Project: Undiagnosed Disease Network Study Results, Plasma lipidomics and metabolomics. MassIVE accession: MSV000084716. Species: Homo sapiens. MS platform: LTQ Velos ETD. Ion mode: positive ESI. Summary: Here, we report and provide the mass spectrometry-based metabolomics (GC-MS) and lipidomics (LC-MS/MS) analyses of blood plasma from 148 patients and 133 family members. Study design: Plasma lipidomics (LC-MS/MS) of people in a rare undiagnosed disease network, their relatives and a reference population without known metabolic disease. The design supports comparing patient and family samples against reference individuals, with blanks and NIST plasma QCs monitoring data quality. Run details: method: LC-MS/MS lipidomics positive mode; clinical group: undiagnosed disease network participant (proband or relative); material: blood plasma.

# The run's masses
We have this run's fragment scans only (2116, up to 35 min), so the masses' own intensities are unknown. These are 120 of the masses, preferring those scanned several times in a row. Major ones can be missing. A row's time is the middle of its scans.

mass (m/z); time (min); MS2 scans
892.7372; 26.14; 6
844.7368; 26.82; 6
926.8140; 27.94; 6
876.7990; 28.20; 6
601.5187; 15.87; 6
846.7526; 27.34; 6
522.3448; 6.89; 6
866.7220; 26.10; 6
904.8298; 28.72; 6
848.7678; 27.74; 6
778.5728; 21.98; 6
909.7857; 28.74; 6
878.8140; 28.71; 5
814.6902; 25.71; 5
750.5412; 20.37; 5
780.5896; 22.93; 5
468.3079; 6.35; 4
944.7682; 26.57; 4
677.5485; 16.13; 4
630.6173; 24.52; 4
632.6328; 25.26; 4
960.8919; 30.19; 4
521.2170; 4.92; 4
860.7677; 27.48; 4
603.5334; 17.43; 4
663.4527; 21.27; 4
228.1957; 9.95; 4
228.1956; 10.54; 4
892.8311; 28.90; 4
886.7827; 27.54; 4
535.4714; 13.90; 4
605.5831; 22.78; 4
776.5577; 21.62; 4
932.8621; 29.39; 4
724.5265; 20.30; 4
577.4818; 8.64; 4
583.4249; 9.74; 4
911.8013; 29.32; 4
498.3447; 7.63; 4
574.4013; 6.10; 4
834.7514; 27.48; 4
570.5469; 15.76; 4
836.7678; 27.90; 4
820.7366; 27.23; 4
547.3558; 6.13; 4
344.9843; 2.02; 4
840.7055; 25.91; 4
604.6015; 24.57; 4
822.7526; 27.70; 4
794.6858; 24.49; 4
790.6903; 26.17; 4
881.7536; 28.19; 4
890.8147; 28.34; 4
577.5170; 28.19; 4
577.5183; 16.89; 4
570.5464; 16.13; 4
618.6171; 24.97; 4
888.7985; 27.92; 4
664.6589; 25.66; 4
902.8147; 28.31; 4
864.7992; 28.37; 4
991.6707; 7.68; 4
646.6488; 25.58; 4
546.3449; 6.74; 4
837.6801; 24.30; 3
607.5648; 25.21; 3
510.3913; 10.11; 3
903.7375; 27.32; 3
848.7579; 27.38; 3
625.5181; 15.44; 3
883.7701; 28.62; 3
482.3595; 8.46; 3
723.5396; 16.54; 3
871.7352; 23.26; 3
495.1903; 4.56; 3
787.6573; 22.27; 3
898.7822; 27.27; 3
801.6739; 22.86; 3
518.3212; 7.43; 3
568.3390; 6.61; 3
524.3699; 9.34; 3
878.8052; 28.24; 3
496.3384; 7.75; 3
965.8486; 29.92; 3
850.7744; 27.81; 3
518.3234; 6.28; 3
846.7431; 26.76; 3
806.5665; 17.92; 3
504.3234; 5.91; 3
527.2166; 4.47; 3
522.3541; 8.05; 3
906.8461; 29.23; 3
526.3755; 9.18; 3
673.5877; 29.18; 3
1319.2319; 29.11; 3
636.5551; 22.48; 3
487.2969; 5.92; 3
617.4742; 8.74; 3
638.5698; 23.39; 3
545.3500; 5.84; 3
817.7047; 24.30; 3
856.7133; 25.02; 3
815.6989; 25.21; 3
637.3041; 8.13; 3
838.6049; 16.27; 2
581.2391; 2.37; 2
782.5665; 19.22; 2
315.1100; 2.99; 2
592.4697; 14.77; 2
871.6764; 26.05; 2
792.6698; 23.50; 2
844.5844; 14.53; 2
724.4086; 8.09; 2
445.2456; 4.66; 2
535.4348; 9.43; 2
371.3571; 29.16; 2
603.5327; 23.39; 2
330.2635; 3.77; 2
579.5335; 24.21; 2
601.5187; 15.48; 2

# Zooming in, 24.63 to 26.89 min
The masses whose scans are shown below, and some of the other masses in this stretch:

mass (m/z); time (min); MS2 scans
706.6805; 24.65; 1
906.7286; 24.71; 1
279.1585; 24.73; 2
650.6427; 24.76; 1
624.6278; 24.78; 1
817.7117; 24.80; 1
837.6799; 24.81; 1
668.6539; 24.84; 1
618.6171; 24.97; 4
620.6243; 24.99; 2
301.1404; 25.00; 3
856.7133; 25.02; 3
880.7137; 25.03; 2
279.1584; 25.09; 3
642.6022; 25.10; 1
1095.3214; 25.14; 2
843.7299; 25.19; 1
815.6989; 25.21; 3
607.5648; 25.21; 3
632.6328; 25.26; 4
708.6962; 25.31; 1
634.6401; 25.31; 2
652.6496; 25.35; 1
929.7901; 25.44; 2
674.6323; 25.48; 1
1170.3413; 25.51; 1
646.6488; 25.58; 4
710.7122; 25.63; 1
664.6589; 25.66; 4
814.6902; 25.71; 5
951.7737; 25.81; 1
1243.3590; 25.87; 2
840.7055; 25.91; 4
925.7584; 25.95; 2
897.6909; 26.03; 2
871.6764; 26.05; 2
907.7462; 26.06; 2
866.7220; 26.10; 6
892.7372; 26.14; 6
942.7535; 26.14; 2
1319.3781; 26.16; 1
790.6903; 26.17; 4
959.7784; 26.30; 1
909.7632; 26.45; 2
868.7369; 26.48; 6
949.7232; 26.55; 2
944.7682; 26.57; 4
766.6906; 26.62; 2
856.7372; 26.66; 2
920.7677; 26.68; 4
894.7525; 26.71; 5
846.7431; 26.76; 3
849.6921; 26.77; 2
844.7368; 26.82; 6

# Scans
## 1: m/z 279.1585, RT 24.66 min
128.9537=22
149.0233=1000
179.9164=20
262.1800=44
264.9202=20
Ion C16H23O4+, likely [M+H]+ of C16H22O4; structure open.
Peak formulas, by exact mass:
- m/z 149.0233 C8H5O3+

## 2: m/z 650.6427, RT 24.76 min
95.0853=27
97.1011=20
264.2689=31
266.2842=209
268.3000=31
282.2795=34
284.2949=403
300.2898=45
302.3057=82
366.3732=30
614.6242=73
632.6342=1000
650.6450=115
Tentatively the lipid Cer 42:1;O2 (C42H83NO3, [M+H]+).
Peak formulas, by exact mass:
- m/z 266.2842 C18H36N+
- m/z 284.2949 C18H38NO+
- m/z 300.2898 C18H38NO2+
- m/z 302.3057 C18H40NO2+
- m/z 614.6242 C42H80NO+ (loss of 2 H2O)
- m/z 632.6342 C42H82NO2+ (loss of H2O)
- m/z 650.6450 precursor

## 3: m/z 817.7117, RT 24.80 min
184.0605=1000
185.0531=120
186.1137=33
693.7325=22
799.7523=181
Best ion formula, uncertain: C47H98N2O6P+. This scan alone may not settle the call.

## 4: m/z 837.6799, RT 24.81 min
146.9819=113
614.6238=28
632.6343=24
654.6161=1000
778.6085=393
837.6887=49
Likely the lipid SM 42:1;O2 (C47H95N2O6P, [M+Na]+).
Peak formulas, by exact mass:
- m/z 146.9819 C2H5NaO4P+
- m/z 778.6085 C44H86NNaO6P+ (loss of C3H9N)
- m/z 837.6887 precursor

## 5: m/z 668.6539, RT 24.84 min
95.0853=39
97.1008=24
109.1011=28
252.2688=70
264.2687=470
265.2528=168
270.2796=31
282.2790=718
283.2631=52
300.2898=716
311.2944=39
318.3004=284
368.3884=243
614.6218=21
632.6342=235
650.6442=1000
Likely the lipid Cer 42:0;O3 (C42H85NO4, [M+H]+).
Peak formulas, by exact mass:
- m/z 252.2688 C17H34N+
- m/z 264.2687 C18H34N+
- m/z 265.2528 C18H33O+
- m/z 282.2790 C18H36NO+
- m/z 283.2631 C18H35O2+
- m/z 300.2898 C18H38NO2+
- m/z 318.3004 C18H40NO3+
- m/z 368.3884 C24H50NO+
- m/z 632.6342 C42H82NO2+ (loss of 2 H2O)
- m/z 650.6442 C42H84NO3+ (loss of H2O)

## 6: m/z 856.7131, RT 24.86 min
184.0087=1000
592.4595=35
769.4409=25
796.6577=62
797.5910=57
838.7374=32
Best ion formula, uncertain: C50H99NO7P+. This scan alone may not settle the call.

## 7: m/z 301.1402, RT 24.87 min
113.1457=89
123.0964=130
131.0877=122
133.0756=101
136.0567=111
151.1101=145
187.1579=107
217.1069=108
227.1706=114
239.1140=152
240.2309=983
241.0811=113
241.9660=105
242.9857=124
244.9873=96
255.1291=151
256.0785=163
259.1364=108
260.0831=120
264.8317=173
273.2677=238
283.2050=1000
Best ion formula, uncertain: C16H22NaO4+. This scan alone may not settle the call.

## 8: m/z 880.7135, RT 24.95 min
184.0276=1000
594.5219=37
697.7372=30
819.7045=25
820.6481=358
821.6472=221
Best ion formula, uncertain: C52H99NO7P+.
Peak formulas, by exact mass:
- m/z 184.0276 C8H9O3P+•

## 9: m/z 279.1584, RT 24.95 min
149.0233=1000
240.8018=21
Ion C16H23O4+, likely [M+H]+ of C16H22O4; structure open. Likely class: Benzene and substituted derivatives.
Peak formulas, by exact mass:
- m/z 149.0233 C8H5O3+
Candidates for C16H22O4 [M+H]+, with the chance of each:
- Diisobutyl phthalate, CC(C)COC(=O)c1ccccc1C(=O)OCC(C)C, p=0.29
- Dibutyl phthalate, CCCCOC(=O)c1ccccc1C(=O)OCCCC, p=0.07
- Octyl hydrogen phthalate, CCCCCCCCOC(=O)c1ccccc1C(=O)O, p=0.06
- MEHP, CCCCC(CC)COC(=O)c1ccccc1C(=O)O, p=0.05
- other, p=0.53

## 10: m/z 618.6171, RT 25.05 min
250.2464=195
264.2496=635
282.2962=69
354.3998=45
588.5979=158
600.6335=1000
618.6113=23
The ion is C41H80NO2+. This scan alone may not settle the call. Some main peaks are unassigned, so the spectrum may be mixed.

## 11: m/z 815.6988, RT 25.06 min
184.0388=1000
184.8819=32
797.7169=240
Best ion formula, uncertain: C47H96N2O6P+.

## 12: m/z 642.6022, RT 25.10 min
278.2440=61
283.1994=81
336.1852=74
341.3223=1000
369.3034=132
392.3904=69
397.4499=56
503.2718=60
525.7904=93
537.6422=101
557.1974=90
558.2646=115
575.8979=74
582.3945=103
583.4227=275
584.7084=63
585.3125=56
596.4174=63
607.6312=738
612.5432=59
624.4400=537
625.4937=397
Best ion formula, uncertain: C39H80NO5+.

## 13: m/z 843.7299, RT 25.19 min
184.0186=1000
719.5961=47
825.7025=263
Best ion formula, uncertain: C49H100N2O6P+.

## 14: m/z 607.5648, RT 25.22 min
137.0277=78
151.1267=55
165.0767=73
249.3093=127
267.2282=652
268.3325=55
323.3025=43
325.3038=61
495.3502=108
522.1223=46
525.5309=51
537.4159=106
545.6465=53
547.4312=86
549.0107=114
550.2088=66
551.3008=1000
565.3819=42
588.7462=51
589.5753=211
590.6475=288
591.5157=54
The ion is C39H75O4+. This scan alone may not settle the call.

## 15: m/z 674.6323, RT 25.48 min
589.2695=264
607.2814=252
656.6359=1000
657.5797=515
Likely inorganic or metal-containing ion.

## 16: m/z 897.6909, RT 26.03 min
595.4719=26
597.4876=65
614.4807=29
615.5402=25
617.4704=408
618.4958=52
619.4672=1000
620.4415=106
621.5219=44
Best ion formula, uncertain: C57H94NaO6+.
Peak formulas, by exact mass:
- m/z 619.4672 C39H64NaO4+

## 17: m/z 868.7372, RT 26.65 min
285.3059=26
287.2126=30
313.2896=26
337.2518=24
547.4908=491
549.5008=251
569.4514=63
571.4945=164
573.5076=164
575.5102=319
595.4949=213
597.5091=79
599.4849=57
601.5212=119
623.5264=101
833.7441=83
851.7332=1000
Best ion formula, uncertain: C55H98NO6+.
Peak formulas, by exact mass:
- m/z 547.4908 C32H67O6+
- m/z 549.5008 C39H65O+
- m/z 571.4945 C34H67O6+
- m/z 573.5076 C34H69O6+
- m/z 597.5091 C36H69O6+
- m/z 601.5212 C39H69O4+
- m/z 851.7332 C55H97NO5+•

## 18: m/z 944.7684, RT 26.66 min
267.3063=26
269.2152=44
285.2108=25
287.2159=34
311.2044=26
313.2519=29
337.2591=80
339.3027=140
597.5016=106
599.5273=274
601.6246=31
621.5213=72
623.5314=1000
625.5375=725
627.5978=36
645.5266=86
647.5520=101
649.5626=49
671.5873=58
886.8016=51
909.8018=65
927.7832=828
The ion is C61H102NO6+. This scan alone may not settle the call.

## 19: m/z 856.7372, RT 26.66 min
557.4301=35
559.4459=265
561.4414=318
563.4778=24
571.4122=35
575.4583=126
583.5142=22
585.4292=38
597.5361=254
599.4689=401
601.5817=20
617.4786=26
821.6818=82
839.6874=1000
Best ion formula, uncertain: C54H98NO6+. Some main peaks are unassigned, so the spectrum may be mixed.

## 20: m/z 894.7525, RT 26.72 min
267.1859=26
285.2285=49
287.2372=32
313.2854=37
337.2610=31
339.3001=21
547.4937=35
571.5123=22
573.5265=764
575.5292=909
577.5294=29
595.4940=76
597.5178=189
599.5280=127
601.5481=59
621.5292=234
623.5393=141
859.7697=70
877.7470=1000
The ion is C57H100NO6+.
Peak formulas, by exact mass:
- m/z 573.5265 C41H67N+•
- m/z 575.5292 C37H69NO3+•
- m/z 595.4940 C36H67O6+
- m/z 599.5280 C39H69NO3+•
- m/z 623.5393 C42H71O3+

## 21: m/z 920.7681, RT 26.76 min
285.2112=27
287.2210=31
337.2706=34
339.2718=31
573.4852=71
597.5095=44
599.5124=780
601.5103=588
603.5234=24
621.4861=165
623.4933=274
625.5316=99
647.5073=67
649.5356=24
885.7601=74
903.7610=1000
The ion is C59H102NO6+.

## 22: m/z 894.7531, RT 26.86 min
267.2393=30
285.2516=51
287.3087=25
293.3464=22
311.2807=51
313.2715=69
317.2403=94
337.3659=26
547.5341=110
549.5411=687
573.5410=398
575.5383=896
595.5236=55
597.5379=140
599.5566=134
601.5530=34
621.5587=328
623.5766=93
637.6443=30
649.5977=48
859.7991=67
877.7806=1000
Best ion formula, uncertain: C57H100NO6+.
Peak formulas, by exact mass:
- m/z 549.5411 C40H69+
- m/z 573.5410 C42H69+
- m/z 575.5383 C38H71O3+
- m/z 599.5566 C44H71+
- m/z 621.5587 C43H73O2+
- m/z 623.5766 C43H75O2+

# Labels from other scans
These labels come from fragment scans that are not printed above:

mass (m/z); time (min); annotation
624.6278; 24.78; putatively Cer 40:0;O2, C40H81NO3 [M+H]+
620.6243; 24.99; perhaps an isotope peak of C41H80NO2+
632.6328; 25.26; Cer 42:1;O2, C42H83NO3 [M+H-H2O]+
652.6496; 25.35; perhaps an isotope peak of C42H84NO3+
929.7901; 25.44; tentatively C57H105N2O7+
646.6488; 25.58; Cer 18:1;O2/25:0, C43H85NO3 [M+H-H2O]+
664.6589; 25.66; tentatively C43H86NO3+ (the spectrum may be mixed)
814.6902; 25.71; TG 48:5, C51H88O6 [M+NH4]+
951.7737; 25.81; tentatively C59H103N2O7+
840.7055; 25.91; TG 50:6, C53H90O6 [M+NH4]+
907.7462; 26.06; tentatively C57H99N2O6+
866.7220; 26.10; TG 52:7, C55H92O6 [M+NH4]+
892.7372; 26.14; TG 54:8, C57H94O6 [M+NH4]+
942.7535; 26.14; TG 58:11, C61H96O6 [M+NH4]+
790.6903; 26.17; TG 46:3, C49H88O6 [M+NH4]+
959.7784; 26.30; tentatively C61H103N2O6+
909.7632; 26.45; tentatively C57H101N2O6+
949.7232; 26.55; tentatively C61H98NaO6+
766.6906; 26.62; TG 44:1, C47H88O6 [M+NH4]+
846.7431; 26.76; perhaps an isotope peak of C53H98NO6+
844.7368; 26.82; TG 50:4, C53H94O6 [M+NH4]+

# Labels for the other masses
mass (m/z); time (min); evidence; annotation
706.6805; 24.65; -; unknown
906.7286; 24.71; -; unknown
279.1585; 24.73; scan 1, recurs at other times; probably C16H22O4 [M+H]+ (perhaps background, or a peak's tail)
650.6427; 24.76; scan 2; tentatively Cer 42:1;O2, C42H83NO3 [M+H]+
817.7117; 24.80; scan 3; tentatively C47H98N2O6P+
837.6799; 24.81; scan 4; likely SM 42:1;O2, C47H95N2O6P [M+Na]+
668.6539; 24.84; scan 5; likely Cer 42:0;O3, C42H85NO4 [M+H]+
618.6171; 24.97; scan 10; probably C41H80NO2+ (the spectrum may be mixed)
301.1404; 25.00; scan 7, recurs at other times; tentatively C16H22NaO4+ (perhaps background, or a peak's tail)
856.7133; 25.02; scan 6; tentatively C50H99NO7P+
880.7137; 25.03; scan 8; tentatively C52H99NO7P+
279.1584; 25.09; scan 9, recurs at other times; probably C16H22O4 [M+H]+ (perhaps background, or a peak's tail)
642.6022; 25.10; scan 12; tentatively C39H80NO5+
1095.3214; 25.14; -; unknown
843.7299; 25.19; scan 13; tentatively C49H100N2O6P+
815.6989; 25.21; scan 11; tentatively C47H96N2O6P+
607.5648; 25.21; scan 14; probably C39H75O4+
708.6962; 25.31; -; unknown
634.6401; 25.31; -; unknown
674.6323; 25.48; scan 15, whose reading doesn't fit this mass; unknown
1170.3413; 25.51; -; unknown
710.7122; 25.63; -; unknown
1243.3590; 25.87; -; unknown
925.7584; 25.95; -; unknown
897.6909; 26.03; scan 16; tentatively C57H94NaO6+
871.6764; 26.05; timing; probably [M+Na]+ of the molecule that gives 866.7220 (TG 52:7)
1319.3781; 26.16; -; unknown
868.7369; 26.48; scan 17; tentatively C55H98NO6+
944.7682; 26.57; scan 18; probably C61H102NO6+
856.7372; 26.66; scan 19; tentatively C54H98NO6+ (the spectrum may be mixed)
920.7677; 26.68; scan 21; probably C59H102NO6+
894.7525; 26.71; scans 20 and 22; C57H100NO6+
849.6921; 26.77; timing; probably [M+Na]+ of the molecule that gives 844.7368 (TG 50:4)

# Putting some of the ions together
- At 26.10 min, 2 masses probably come from one molecule, TG 52:7 (C55H92O6): 866.7220 [M+NH4]+ and 871.6764 [M+Na]+.
- At 26.82 min, 2 masses probably come from one molecule, TG 50:4 (C53H94O6): 844.7368 [M+NH4]+ and 849.6921 [M+Na]+.